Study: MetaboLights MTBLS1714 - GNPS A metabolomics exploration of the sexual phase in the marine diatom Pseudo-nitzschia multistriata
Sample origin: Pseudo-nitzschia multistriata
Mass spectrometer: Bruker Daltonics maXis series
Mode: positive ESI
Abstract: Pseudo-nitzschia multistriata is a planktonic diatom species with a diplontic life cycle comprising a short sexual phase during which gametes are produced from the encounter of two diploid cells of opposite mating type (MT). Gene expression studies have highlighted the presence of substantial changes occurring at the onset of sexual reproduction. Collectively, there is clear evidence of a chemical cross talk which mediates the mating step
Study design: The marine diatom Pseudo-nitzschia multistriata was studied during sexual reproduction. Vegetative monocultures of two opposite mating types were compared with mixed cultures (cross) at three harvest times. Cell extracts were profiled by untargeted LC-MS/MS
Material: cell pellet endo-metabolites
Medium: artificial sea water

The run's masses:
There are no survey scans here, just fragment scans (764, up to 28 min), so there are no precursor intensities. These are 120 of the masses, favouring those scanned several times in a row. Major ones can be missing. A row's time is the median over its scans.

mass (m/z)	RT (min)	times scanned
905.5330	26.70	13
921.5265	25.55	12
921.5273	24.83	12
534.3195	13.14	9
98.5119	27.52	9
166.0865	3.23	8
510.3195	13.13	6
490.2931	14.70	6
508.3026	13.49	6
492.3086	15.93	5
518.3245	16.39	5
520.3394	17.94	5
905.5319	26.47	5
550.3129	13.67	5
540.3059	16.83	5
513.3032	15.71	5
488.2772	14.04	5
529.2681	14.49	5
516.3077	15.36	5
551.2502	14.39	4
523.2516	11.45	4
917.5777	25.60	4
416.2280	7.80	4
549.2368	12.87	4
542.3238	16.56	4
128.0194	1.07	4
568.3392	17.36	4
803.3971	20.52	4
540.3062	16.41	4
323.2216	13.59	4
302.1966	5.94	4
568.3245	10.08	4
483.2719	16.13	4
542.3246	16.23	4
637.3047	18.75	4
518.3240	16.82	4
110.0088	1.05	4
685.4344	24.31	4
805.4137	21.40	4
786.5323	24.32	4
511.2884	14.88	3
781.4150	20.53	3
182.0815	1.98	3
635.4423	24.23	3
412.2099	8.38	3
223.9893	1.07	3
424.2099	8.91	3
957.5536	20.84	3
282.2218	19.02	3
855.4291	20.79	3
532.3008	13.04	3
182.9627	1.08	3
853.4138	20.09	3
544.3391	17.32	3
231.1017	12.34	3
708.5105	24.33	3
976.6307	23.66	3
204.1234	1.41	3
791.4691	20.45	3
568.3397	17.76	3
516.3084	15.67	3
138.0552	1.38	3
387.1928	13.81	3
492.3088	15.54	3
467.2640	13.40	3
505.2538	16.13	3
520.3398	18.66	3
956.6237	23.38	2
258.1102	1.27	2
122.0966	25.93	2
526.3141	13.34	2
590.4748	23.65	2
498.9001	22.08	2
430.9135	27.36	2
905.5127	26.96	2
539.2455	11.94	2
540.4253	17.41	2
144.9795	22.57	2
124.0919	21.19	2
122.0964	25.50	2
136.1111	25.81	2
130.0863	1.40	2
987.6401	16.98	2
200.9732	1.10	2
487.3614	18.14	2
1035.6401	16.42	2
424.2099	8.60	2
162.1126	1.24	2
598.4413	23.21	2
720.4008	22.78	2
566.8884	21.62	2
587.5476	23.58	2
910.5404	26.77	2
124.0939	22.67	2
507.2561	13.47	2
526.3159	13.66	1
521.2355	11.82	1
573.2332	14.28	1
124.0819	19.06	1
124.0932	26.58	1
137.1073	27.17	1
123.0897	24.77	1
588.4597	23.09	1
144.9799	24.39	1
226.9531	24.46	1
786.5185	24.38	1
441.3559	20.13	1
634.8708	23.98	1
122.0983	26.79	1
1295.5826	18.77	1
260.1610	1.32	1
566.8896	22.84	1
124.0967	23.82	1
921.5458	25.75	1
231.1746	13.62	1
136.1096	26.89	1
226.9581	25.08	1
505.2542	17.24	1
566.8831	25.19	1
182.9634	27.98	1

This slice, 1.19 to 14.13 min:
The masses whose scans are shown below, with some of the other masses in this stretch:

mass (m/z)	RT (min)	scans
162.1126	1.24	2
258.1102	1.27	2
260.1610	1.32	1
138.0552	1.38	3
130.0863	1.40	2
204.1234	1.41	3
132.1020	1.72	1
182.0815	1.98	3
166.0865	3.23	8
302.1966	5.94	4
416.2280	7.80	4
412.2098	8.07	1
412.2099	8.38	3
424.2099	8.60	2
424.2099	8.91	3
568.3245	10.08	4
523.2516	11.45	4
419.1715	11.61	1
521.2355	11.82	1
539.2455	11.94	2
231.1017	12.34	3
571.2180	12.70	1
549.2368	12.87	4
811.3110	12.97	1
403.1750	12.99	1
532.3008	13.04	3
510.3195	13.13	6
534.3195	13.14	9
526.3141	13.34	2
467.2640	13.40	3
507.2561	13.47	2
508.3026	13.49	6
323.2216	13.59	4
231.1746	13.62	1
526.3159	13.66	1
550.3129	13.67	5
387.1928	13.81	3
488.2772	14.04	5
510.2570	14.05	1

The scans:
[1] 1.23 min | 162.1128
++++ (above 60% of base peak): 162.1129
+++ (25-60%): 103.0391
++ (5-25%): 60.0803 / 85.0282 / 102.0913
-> Ion formula C7H16NO3+; adduct and structure open. Confidence 1.00.
Annotated peaks: m/z 60.0803 C3H10N+; m/z 85.0282 C4H5O2+; m/z 102.0913 C5H12NO+ (loss of C2H4O2); m/z 103.0391 C4H7O3+ (loss of C3H9N); m/z 162.1129 C7H16NO3+ precursor

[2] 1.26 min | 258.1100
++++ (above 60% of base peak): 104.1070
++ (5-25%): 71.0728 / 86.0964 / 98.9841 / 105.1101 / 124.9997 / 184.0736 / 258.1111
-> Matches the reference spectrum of Glycero-3-phosphocholine. Formula C8H21NO6P, ion [M]+, structure C[N+](C)(C)CCOP(=O)(O)OCC(O)CO.
Annotated peaks: m/z 86.0964 C5H12N+; m/z 98.9841 H4O4P+; m/z 104.1070 C5H14NO+; m/z 124.9997 C2H6O4P+; m/z 184.0736 C5H15NO4P+ (loss of C3H6O2); m/z 258.1111 C8H21NO6P+ precursor

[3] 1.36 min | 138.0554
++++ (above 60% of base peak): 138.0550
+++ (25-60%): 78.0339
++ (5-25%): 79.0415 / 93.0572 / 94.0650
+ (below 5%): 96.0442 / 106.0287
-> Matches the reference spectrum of Homarine. Formula C7H7NO2, ion [M+H]+, structure C[n+]1ccccc1C(=O)[O-].
Annotated peaks: m/z 78.0339 C5H4N+ (loss of C2H4O2); m/z 79.0415 C5H5N+•; m/z 93.0572 C6H7N+•; m/z 94.0650 C6H8N+ (loss of CO2); m/z 106.0287 C6H4NO+ (loss of CH4O); m/z 138.0550 C7H8NO2+ precursor

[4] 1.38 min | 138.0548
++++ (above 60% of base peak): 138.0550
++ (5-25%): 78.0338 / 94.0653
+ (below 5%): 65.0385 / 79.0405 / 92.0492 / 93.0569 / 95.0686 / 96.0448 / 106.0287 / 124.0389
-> Putatively Homarine (C7H7NO2, [M+H]+): C[n+]1ccccc1C(=O)[O-].
Annotated peaks: m/z 65.0385 C5H5+ (loss of C2H3NO2); m/z 78.0338 C5H4N+ (loss of C2H4O2); m/z 92.0492 C6H6N+ (loss of CH2O2); m/z 94.0653 C6H8N+ (loss of CO2); m/z 106.0287 C6H4NO+ (loss of CH4O); m/z 138.0550 C7H8NO2+ precursor

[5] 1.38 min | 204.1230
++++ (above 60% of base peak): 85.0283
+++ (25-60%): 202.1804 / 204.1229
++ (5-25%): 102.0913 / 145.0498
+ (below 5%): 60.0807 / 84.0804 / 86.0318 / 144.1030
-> Acetylcarnitine, C9H18NO4, [M]+, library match (level 2). SMILES CC(=O)OC(CC(=O)O)C[N+](C)(C)C.
Annotated peaks: m/z 60.0807 C3H10N+ protonated trimethylamine; m/z 85.0283 C4H5O2+ acylcarnitine marker; m/z 144.1030 C7H14NO2+ (loss of C2H4O2); m/z 145.0498 C6H9O4+ (loss of C3H9N); m/z 204.1229 C9H18NO4+ precursor

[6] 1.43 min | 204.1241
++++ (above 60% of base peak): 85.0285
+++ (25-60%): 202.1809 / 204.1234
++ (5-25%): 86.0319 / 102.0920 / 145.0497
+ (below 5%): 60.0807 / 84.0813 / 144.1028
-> Tentative: Acetylcarnitine (C9H18NO4, [M]+), [N+](C)(C)(C)CC(CC(=O)O)OC(C)=O, or a close isomer. Shorthand CAR 2:0.
Annotated peaks: m/z 60.0807 C3H10N+; m/z 85.0285 C4H5O2+; m/z 144.1028 C7H14NO2+ (loss of C2H4O2); m/z 145.0497 C6H9O4+ (loss of C3H9N); m/z 204.1234 C9H18NO4+ precursor

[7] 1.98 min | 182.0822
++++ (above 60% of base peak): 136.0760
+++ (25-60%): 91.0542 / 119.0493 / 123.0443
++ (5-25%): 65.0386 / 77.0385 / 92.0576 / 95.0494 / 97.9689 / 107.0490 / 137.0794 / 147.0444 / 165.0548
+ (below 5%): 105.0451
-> Putatively Tyrosine (C9H11NO3, [M+H]+): NC(Cc1ccc(O)cc1)C(=O)O.
Annotated peaks: m/z 65.0386 C5H5+; m/z 77.0385 C6H5+; m/z 91.0542 C7H7+ (loss of C2H5NO3); m/z 95.0494 C6H7O+ (loss of C3H5NO2); m/z 107.0490 C7H7O+ (loss of C2H5NO2); m/z 119.0493 C8H7O+ (loss of CH5NO2); m/z 123.0443 C7H7O2+ (loss of C2H5NO); m/z 136.0760 C8H10NO+ (loss of CH2O2); m/z 147.0444 C9H7O2+ (loss of H2O + NH3); m/z 165.0548 C9H9O3+ (loss of NH3)

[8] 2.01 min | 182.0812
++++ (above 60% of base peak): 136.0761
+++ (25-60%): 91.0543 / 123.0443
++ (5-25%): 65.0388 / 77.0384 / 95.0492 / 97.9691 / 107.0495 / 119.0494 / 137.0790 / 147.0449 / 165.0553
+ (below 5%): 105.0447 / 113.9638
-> C9H11NO3, seen as [M+H]+. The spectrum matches Tyrosine, NC(Cc1ccc(O)cc1)C(=O)O (MSI level 2).
Annotated peaks: m/z 65.0388 C5H5+; m/z 77.0384 C6H5+; m/z 91.0543 C7H7+ (loss of C2H5NO3); m/z 95.0492 C6H7O+ (loss of C3H5NO2); m/z 107.0495 C7H7O+ (loss of C2H5NO2); m/z 119.0494 C8H7O+ (loss of CH5NO2); m/z 123.0443 C7H7O2+ (loss of C2H5NO); m/z 136.0761 C8H10NO+ (loss of CH2O2); m/z 147.0449 C9H7O2+ (loss of H2O + NH3); m/z 165.0553 C9H9O3+ (loss of NH3)

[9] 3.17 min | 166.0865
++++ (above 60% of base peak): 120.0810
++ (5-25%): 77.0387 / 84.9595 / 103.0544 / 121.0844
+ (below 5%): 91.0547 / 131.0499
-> C9H11NO2, seen as [M+H]+; assigned to Phenylalanine, NC(Cc1ccccc1)C(=O)O. Confidence 0.93.
Chance of each structure for C9H11NO2 [M+H]+: Phenylalanine, NC(Cc1ccccc1)C(=O)O (93%); other (7%)
Annotated peaks: m/z 77.0387 C6H5+ phenyl; m/z 91.0547 C7H7+ benzyl/tropylium; m/z 103.0544 C8H7+ (loss of CH5NO2); m/z 120.0810 C8H10N+ phenylalanine immonium

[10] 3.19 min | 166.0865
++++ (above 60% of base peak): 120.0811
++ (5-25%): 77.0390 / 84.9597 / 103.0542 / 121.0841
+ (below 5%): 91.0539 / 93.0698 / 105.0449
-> C9H11NO2, seen as [M+H]+; assigned to Phenylalanine, NC(Cc1ccccc1)C(=O)O. Confidence 0.93.
Chance of each structure for C9H11NO2 [M+H]+: Phenylalanine, NC(Cc1ccccc1)C(=O)O (93%); other (7%)
Annotated peaks: m/z 77.0390 C6H5+ phenyl; m/z 91.0539 C7H7+ benzyl/tropylium; m/z 103.0542 C8H7+ (loss of CH5NO2); m/z 120.0811 C8H10N+ phenylalanine immonium

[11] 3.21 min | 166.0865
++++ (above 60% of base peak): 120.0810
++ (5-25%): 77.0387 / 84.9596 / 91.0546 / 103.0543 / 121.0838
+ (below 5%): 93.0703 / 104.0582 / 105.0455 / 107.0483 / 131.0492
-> C9H11NO2, seen as [M+H]+; assigned to Phenylalanine, NC(Cc1ccccc1)C(=O)O. Confidence 0.93.
Chance of each structure for C9H11NO2 [M+H]+: Phenylalanine, NC(Cc1ccccc1)C(=O)O (93%); other (7%)
Annotated peaks: m/z 77.0387 C6H5+ phenyl; m/z 91.0546 C7H7+ benzyl/tropylium; m/z 103.0543 C8H7+ (loss of CH5NO2); m/z 120.0810 C8H10N+ phenylalanine immonium

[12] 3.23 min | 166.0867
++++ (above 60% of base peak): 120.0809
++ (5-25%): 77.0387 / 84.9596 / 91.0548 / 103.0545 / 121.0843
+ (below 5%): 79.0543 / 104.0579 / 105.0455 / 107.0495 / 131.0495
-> C9H11NO2, seen as [M+H]+; assigned to Phenylalanine, NC(Cc1ccccc1)C(=O)O. Confidence 0.93. Class: Carboxylic acids and derivatives.
Chance of each structure for C9H11NO2 [M+H]+: Phenylalanine, NC(Cc1ccccc1)C(=O)O (93%); other (7%)
Annotated peaks: m/z 77.0387 C6H5+ phenyl; m/z 91.0548 C7H7+ benzyl/tropylium; m/z 103.0545 C8H7+ (loss of CH5NO2); m/z 120.0809 C8H10N+ phenylalanine immonium

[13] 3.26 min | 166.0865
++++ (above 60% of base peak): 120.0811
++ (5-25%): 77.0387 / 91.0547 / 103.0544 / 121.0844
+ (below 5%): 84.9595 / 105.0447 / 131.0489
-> C9H11NO2, seen as [M+H]+; assigned to Phenylalanine, NC(Cc1ccccc1)C(=O)O. Confidence 0.93.
Chance of each structure for C9H11NO2 [M+H]+: Phenylalanine, NC(Cc1ccccc1)C(=O)O (93%); other (7%)
Annotated peaks: m/z 77.0387 C6H5+ phenyl; m/z 91.0547 C7H7+ benzyl/tropylium; m/z 103.0544 C8H7+ (loss of CH5NO2); m/z 120.0811 C8H10N+ phenylalanine immonium

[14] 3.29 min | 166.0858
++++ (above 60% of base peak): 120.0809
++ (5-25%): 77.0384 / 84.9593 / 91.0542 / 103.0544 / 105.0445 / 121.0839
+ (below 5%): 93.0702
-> C9H11NO2, seen as [M+H]+; assigned to Phenylalanine, NC(Cc1ccccc1)C(=O)O. Confidence 0.92.
Chance of each structure for C9H11NO2 [M+H]+: Phenylalanine, NC(Cc1ccccc1)C(=O)O (92%); other (8%)
Annotated peaks: m/z 77.0384 C6H5+ phenyl; m/z 91.0542 C7H7+ benzyl/tropylium; m/z 103.0544 C8H7+ (loss of CH5NO2); m/z 120.0809 C8H10N+ phenylalanine immonium

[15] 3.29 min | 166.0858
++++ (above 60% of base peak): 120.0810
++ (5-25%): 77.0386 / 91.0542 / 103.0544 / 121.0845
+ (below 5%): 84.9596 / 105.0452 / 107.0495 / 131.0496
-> C9H11NO2, seen as [M+H]+; assigned to Phenylalanine, NC(Cc1ccccc1)C(=O)O. Confidence 0.93.
Chance of each structure for C9H11NO2 [M+H]+: Phenylalanine, NC(Cc1ccccc1)C(=O)O (93%); other (7%)
Annotated peaks: m/z 77.0386 C6H5+ phenyl; m/z 91.0542 C7H7+ benzyl/tropylium; m/z 103.0544 C8H7+ (loss of CH5NO2); m/z 120.0810 C8H10N+ phenylalanine immonium

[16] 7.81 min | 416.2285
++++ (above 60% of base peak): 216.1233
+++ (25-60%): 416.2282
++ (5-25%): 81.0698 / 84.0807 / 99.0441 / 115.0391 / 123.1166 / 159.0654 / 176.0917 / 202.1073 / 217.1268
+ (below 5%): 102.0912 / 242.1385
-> Ion C20H34NO8+, likely [M+H]+ of C20H33NO8; structure open. Confidence 0.94.
Annotated peaks: m/z 81.0698 C6H9+; m/z 84.0807 C5H10N+; m/z 99.0441 C5H7O2+; m/z 115.0391 C5H7O3+; m/z 123.1166 C9H15+; m/z 159.0654 C7H11O4+; m/z 176.0917 C7H14NO4+; m/z 202.1073 C9H16NO4+; m/z 216.1233 C10H18NO4+; m/z 242.1385 C12H20NO4+; m/z 416.2282 C20H34NO8+ precursor

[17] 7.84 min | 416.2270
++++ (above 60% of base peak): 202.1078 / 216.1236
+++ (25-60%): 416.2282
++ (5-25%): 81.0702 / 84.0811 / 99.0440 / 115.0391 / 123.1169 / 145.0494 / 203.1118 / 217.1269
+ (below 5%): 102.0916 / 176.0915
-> Ion C20H34NO8+, likely [M+H]+ of C20H33NO8; structure open. Confidence 0.94.
Annotated peaks: m/z 81.0702 C6H9+; m/z 84.0811 C5H10N+; m/z 99.0440 C5H7O2+; m/z 102.0916 C5H12NO+; m/z 115.0391 C5H7O3+; m/z 123.1169 C9H15+; m/z 145.0494 C6H9O4+; m/z 176.0915 C7H14NO4+; m/z 202.1078 C9H16NO4+; m/z 216.1236 C10H18NO4+; m/z 416.2282 C20H34NO8+ precursor

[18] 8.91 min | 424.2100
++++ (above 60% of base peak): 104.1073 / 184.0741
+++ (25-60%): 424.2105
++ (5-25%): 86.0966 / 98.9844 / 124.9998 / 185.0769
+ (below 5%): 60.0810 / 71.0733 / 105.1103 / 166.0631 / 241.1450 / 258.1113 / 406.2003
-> Ion C18H35NO8P+, likely [M+H]+ of C18H34NO8P; structure open. Confidence 0.92.
Annotated peaks: m/z 86.0966 C5H12N+; m/z 98.9844 H4O4P+; m/z 104.1073 C5H14NO+; m/z 124.9998 C2H6O4P+; m/z 184.0741 C5H15NO4P+; m/z 406.2003 C18H33NO7P+ (loss of H2O); m/z 424.2105 C18H35NO8P+ precursor

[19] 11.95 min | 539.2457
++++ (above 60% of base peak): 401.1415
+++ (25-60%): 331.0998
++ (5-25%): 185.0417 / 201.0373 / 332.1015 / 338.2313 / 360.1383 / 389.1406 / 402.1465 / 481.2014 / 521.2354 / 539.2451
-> Ion C25H40NaO11+, likely [M+Na]+ of C25H40O11; structure open. Confidence 0.92.
Annotated peaks: m/z 185.0417 C6H10NaO5+; m/z 201.0373 C6H10NaO6+; m/z 331.0998 C12H20NaO9+; m/z 389.1406 C15H26NaO10+; m/z 401.1415 C16H26NaO10+; m/z 481.2014 C22H34NaO10+ (loss of C3H6O); m/z 521.2354 C25H38NaO10+ (loss of H2O); m/z 539.2451 C25H40NaO11+ precursor

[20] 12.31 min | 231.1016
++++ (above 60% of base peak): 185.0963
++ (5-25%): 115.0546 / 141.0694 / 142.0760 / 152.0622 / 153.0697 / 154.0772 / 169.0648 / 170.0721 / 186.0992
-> Ion C14H15O3+, likely [M+H]+ of C14H14O3; structure open. Confidence 1.00.
Annotated peaks: m/z 115.0546 C9H7+; m/z 141.0694 C11H9+ (loss of C3H6O3); m/z 153.0697 C12H9+ (loss of C2H6O3); m/z 169.0648 C12H9O+ (loss of C2H6O2); m/z 170.0721 C12H10O+•; m/z 185.0963 C13H13O+ (loss of CH2O2)

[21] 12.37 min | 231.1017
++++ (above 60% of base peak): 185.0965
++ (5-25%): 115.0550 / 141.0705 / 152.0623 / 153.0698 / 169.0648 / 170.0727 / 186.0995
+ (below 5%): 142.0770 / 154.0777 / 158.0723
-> Ion C14H15O3+, likely [M+H]+ of C14H14O3; structure open. Confidence 1.00.
Annotated peaks: m/z 115.0550 C9H7+; m/z 141.0705 C11H9+ (loss of C3H6O3); m/z 153.0698 C12H9+ (loss of C2H6O3); m/z 169.0648 C12H9O+ (loss of C2H6O2); m/z 170.0727 C12H10O+•; m/z 185.0965 C13H13O+ (loss of CH2O2)

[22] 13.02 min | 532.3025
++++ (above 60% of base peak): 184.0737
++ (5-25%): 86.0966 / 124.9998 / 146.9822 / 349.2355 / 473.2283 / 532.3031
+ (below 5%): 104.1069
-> Ion formula C24H48NNaO8P+; adduct and structure open. This ion alone may not settle the call. Confidence 0.98.
Annotated peaks: m/z 86.0966 C5H12N+; m/z 104.1069 C5H14NO+; m/z 146.9822 C2H5NaO4P+; m/z 473.2283 C21H39NaO8P+ (loss of C3H9N); m/z 532.3031 C24H48NNaO8P+ precursor

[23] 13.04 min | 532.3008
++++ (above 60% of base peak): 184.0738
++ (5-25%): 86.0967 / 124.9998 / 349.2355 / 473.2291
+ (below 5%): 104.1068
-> Ion formula C24H48NNaO8P+; adduct and structure open. Confidence 0.97. Class: Glycerophospholipids. This ion alone may not settle the call.
Annotated peaks: m/z 86.0967 C5H12N+; m/z 104.1068 C5H14NO+; m/z 473.2291 C21H39NaO8P+ (loss of C3H9N)

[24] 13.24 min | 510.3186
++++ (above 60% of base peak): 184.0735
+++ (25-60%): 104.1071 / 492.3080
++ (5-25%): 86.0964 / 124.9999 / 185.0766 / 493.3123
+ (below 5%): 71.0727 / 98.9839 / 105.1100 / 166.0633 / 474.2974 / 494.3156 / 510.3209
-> A weak lead: LPC 16:1;O, C24H48NO8P, [M+H]+. Confidence 0.95.
Annotated peaks: m/z 86.0964 C5H12N+; m/z 104.1071 C5H14NO+; m/z 124.9999 C2H6O4P+; m/z 184.0735 C5H15NO4P+; m/z 492.3080 C24H47NO7P+ (loss of H2O); m/z 510.3209 C24H49NO8P+ precursor

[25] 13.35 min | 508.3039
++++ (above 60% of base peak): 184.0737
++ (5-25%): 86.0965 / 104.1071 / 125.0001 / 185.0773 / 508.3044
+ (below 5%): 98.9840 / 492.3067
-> Ion formula C24H47NO8P+; adduct and structure open. Confidence 0.94.
Annotated peaks: m/z 86.0965 C5H12N+; m/z 104.1071 C5H14NO+; m/z 125.0001 C2H6O4P+; m/z 184.0737 C5H15NO4P+; m/z 508.3044 C24H47NO8P+ precursor

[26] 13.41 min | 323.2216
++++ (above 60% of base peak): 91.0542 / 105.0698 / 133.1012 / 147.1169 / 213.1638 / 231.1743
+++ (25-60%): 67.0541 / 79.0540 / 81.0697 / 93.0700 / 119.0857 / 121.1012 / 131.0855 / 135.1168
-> Ion formula C19H31O4+; adduct and structure open. Confidence 1.00.
Annotated peaks: m/z 67.0541 C5H7+; m/z 79.0540 C6H7+; m/z 81.0697 C6H9+; m/z 91.0542 C7H7+; m/z 93.0700 C7H9+; m/z 105.0698 C8H9+; m/z 119.0857 C9H11+; m/z 121.1012 C9H13+; m/z 131.0855 C10H11+; m/z 133.1012 C10H13+; m/z 135.1168 C10H15+; m/z 147.1169 C11H15+; m/z 213.1638 C16H21+; m/z 231.1743 C16H23O+ (loss of C3H8O3)

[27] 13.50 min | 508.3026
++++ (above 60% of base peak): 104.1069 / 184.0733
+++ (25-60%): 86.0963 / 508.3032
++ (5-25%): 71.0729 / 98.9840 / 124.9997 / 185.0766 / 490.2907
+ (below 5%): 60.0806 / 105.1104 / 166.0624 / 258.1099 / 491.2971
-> Ion C24H47NO8P+, likely [M+H]+ of C24H46NO8P; structure open. Confidence 0.85.
Annotated peaks: m/z 86.0963 C5H12N+; m/z 98.9840 H4O4P+; m/z 104.1069 C5H14NO+; m/z 124.9997 C2H6O4P+; m/z 184.0733 C5H15NO4P+; m/z 490.2907 C24H45NO7P+ (loss of H2O); m/z 508.3032 C24H47NO8P+ precursor

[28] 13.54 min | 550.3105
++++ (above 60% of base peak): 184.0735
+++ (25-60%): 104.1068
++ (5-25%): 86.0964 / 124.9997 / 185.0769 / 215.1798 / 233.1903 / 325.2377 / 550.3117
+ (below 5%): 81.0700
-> Ion formula C26H49NO9P+; adduct and structure open. Confidence 0.93. Class: Glycerophospholipids.
Annotated peaks: m/z 81.0700 C6H9+; m/z 86.0964 C5H12N+; m/z 104.1068 C5H14NO+; m/z 124.9997 C2H6O4P+; m/z 184.0735 C5H15NO4P+; m/z 215.1798 C16H23+; m/z 233.1903 C16H25O+; m/z 325.2377 C19H33O4+; m/z 550.3117 C26H49NO9P+ precursor

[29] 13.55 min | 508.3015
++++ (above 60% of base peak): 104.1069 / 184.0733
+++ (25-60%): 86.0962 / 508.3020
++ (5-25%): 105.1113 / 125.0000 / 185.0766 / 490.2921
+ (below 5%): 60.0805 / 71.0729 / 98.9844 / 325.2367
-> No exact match. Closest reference: LPC 16:1 ([M+H]+ 494.3241), shifted by +13.9793 (+O -H2). Formula C24H46NO8P, [M+H]+. Reads as CH2 oxidized to a carbonyl.
Annotated peaks: m/z 60.0805 C3H10N+; m/z 86.0962 C5H12N+; m/z 104.1069 C5H14NO+; m/z 125.0000 C2H6O4P+; m/z 184.0733 C5H15NO4P+; m/z 325.2367 C19H33O4+; m/z 490.2921 C24H45NO7P+ (loss of H2O); m/z 508.3020 C24H47NO8P+ precursor

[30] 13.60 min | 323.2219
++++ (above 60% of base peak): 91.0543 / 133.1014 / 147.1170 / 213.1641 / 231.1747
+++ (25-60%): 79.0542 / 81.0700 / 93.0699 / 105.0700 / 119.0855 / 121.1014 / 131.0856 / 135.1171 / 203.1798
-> Ion formula C19H31O4+; adduct and structure open. Confidence 1.00.
Annotated peaks: m/z 79.0542 C6H7+; m/z 81.0700 C6H9+; m/z 91.0543 C7H7+; m/z 93.0699 C7H9+; m/z 105.0700 C8H9+; m/z 119.0855 C9H11+; m/z 121.1014 C9H13+; m/z 131.0856 C10H11+; m/z 133.1014 C10H13+; m/z 135.1171 C10H15+; m/z 147.1170 C11H15+; m/z 203.1798 C15H23+; m/z 213.1641 C16H21+; m/z 231.1747 C16H23O+ (loss of C3H8O3)

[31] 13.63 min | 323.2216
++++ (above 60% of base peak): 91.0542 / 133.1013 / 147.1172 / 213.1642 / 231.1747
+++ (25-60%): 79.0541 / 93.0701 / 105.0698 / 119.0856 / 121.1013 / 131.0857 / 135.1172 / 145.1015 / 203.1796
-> Ion formula C19H31O4+; adduct and structure open. Confidence 1.00.
Annotated peaks: m/z 79.0541 C6H7+; m/z 91.0542 C7H7+; m/z 93.0701 C7H9+; m/z 105.0698 C8H9+; m/z 119.0856 C9H11+; m/z 121.1013 C9H13+; m/z 131.0857 C10H11+; m/z 133.1013 C10H13+; m/z 135.1172 C10H15+; m/z 145.1015 C11H13+; m/z 147.1172 C11H15+; m/z 203.1796 C15H23+; m/z 213.1642 C16H21+; m/z 231.1747 C16H23O+ (loss of C3H8O3)

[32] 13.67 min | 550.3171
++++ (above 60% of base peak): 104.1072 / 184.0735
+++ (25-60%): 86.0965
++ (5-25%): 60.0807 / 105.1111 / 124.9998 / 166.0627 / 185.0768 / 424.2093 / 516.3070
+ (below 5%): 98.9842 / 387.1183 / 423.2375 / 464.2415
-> Ion formula C26H49NO9P+; adduct and structure open. Confidence 0.93. Class: Glycerophospholipids.
Annotated peaks: m/z 60.0807 C3H10N+; m/z 86.0965 C5H12N+; m/z 104.1072 C5H14NO+; m/z 124.9998 C2H6O4P+; m/z 166.0627 C5H13NO3P+; m/z 184.0735 C5H15NO4P+; m/z 424.2093 C18H35NO8P+; m/z 464.2415 C21H39NO8P+ (loss of C5H10O)

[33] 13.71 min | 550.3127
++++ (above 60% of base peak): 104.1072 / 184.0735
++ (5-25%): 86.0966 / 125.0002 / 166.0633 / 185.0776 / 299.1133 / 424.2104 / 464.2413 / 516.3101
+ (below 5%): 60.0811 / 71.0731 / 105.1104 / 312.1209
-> Ion formula C26H49NO9P+; adduct and structure open. Confidence 0.93.
Annotated peaks: m/z 86.0966 C5H12N+; m/z 104.1072 C5H14NO+; m/z 125.0002 C2H6O4P+; m/z 166.0633 C5H13NO3P+; m/z 184.0735 C5H15NO4P+; m/z 424.2104 C18H35NO8P+; m/z 464.2413 C21H39NO8P+ (loss of C5H10O)

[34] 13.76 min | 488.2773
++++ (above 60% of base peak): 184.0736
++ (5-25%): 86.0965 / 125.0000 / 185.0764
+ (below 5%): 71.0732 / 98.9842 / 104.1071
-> Ion formula C24H43NO7P+; adduct and structure open. Confidence 0.99.
Annotated peaks: m/z 86.0965 C5H12N+; m/z 125.0000 C2H6O4P+; m/z 184.0736 C5H15NO4P+

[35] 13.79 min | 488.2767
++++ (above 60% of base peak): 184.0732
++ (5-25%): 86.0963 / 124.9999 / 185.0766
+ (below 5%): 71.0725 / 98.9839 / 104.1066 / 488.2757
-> LPC 16:4, C24H42NO7P, [M+H]+; lysophosphatidylcholine by its class-specific fragments.
Annotated peaks: m/z 86.0963 C5H12N+; m/z 124.9999 C2H6O4P+; m/z 184.0732 C5H15NO4P+; m/z 488.2757 C24H43NO7P+ precursor

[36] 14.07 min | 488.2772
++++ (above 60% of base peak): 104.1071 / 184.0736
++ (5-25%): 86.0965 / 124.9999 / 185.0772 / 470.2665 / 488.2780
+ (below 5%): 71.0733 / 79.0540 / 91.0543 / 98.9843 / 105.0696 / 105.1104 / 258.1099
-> Level 3: LPC 16:4 | C24H42NO7P | [M+H]+.
Annotated peaks: m/z 86.0965 C5H12N+; m/z 98.9843 H4O4P+; m/z 104.1071 C5H14NO+; m/z 124.9999 C2H6O4P+; m/z 184.0736 C5H15NO4P+; m/z 470.2665 C24H41NO6P+ (loss of H2O); m/z 488.2780 C24H43NO7P+ precursor

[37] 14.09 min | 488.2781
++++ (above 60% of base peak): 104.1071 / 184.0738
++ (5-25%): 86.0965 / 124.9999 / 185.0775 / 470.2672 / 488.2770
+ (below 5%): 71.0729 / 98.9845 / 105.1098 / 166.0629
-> [M+H]+ of LPC 16:4, C24H42NO7P (rule-based lipid annotation). Double-bond position and branching are not determined.
Annotated peaks: m/z 86.0965 C5H12N+; m/z 104.1071 C5H14NO+; m/z 124.9999 C2H6O4P+; m/z 184.0738 C5H15NO4P+; m/z 470.2672 C24H41NO6P+ (loss of H2O); m/z 488.2770 C24H43NO7P+ precursor

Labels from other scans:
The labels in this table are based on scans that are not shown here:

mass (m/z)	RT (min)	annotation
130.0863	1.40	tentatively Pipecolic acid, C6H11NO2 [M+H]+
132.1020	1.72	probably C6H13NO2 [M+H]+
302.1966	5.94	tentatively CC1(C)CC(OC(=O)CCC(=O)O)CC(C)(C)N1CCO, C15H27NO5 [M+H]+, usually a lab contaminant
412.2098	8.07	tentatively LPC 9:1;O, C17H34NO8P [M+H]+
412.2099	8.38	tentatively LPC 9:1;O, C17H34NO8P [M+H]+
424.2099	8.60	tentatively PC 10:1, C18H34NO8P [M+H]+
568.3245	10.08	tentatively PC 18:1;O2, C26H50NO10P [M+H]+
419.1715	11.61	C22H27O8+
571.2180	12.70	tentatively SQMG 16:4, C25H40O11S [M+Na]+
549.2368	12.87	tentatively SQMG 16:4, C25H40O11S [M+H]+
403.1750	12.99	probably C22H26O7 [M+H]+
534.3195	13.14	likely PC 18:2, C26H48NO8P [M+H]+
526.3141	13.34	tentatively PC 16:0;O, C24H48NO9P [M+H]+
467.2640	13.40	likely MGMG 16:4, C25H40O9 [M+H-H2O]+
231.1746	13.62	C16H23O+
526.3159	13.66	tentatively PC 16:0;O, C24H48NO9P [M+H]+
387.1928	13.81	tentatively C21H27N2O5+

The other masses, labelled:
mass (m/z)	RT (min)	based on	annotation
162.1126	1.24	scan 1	C7H16NO3+
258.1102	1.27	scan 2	putatively Glycero-3-phosphocholine, C8H21NO6P [M]+
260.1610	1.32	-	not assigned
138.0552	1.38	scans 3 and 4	putatively Homarine, C7H7NO2 [M+H]+
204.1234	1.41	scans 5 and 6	putatively Acetylcarnitine, C9H18NO4 [M]+
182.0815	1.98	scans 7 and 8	putatively Tyrosine, C9H11NO3 [M+H]+
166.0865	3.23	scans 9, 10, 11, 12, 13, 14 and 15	Phenylalanine, C9H11NO2 [M+H]+
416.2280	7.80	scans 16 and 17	probably C20H33NO8 [M+H]+
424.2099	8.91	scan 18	probably C18H34NO8P [M+H]+
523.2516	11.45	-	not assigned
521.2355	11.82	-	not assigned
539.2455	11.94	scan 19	probably C25H40O11 [M+Na]+
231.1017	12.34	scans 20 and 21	probably C14H14O3 [M+H]+
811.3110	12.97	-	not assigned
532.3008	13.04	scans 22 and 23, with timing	probably [M+Na]+ of the molecule that gives 510.3195 (tentatively LPC 16:1;O)
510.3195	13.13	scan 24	tentatively LPC 16:1;O, C24H48NO8P [M+H]+
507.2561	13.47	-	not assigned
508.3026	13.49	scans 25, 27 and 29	probably C24H46NO8P [M+H]+
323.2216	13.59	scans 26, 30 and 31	C19H31O4+
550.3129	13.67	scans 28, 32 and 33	C26H49NO9P+
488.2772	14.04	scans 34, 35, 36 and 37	LPC 16:4, C24H42NO7P [M+H]+
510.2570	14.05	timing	probably [M+Na]+ of the molecule that gives 488.2772 (LPC 16:4)

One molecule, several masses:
- At 13.13 min, 2 masses probably come from one molecule, tentatively LPC 16:1;O (C24H48NO8P): 510.3195 [M+H]+ and 532.3008 [M+Na]+.
- At 14.04 min, 2 masses probably come from one molecule, LPC 16:4 (C24H42NO7P): 488.2772 [M+H]+ and 510.2570 [M+Na]+.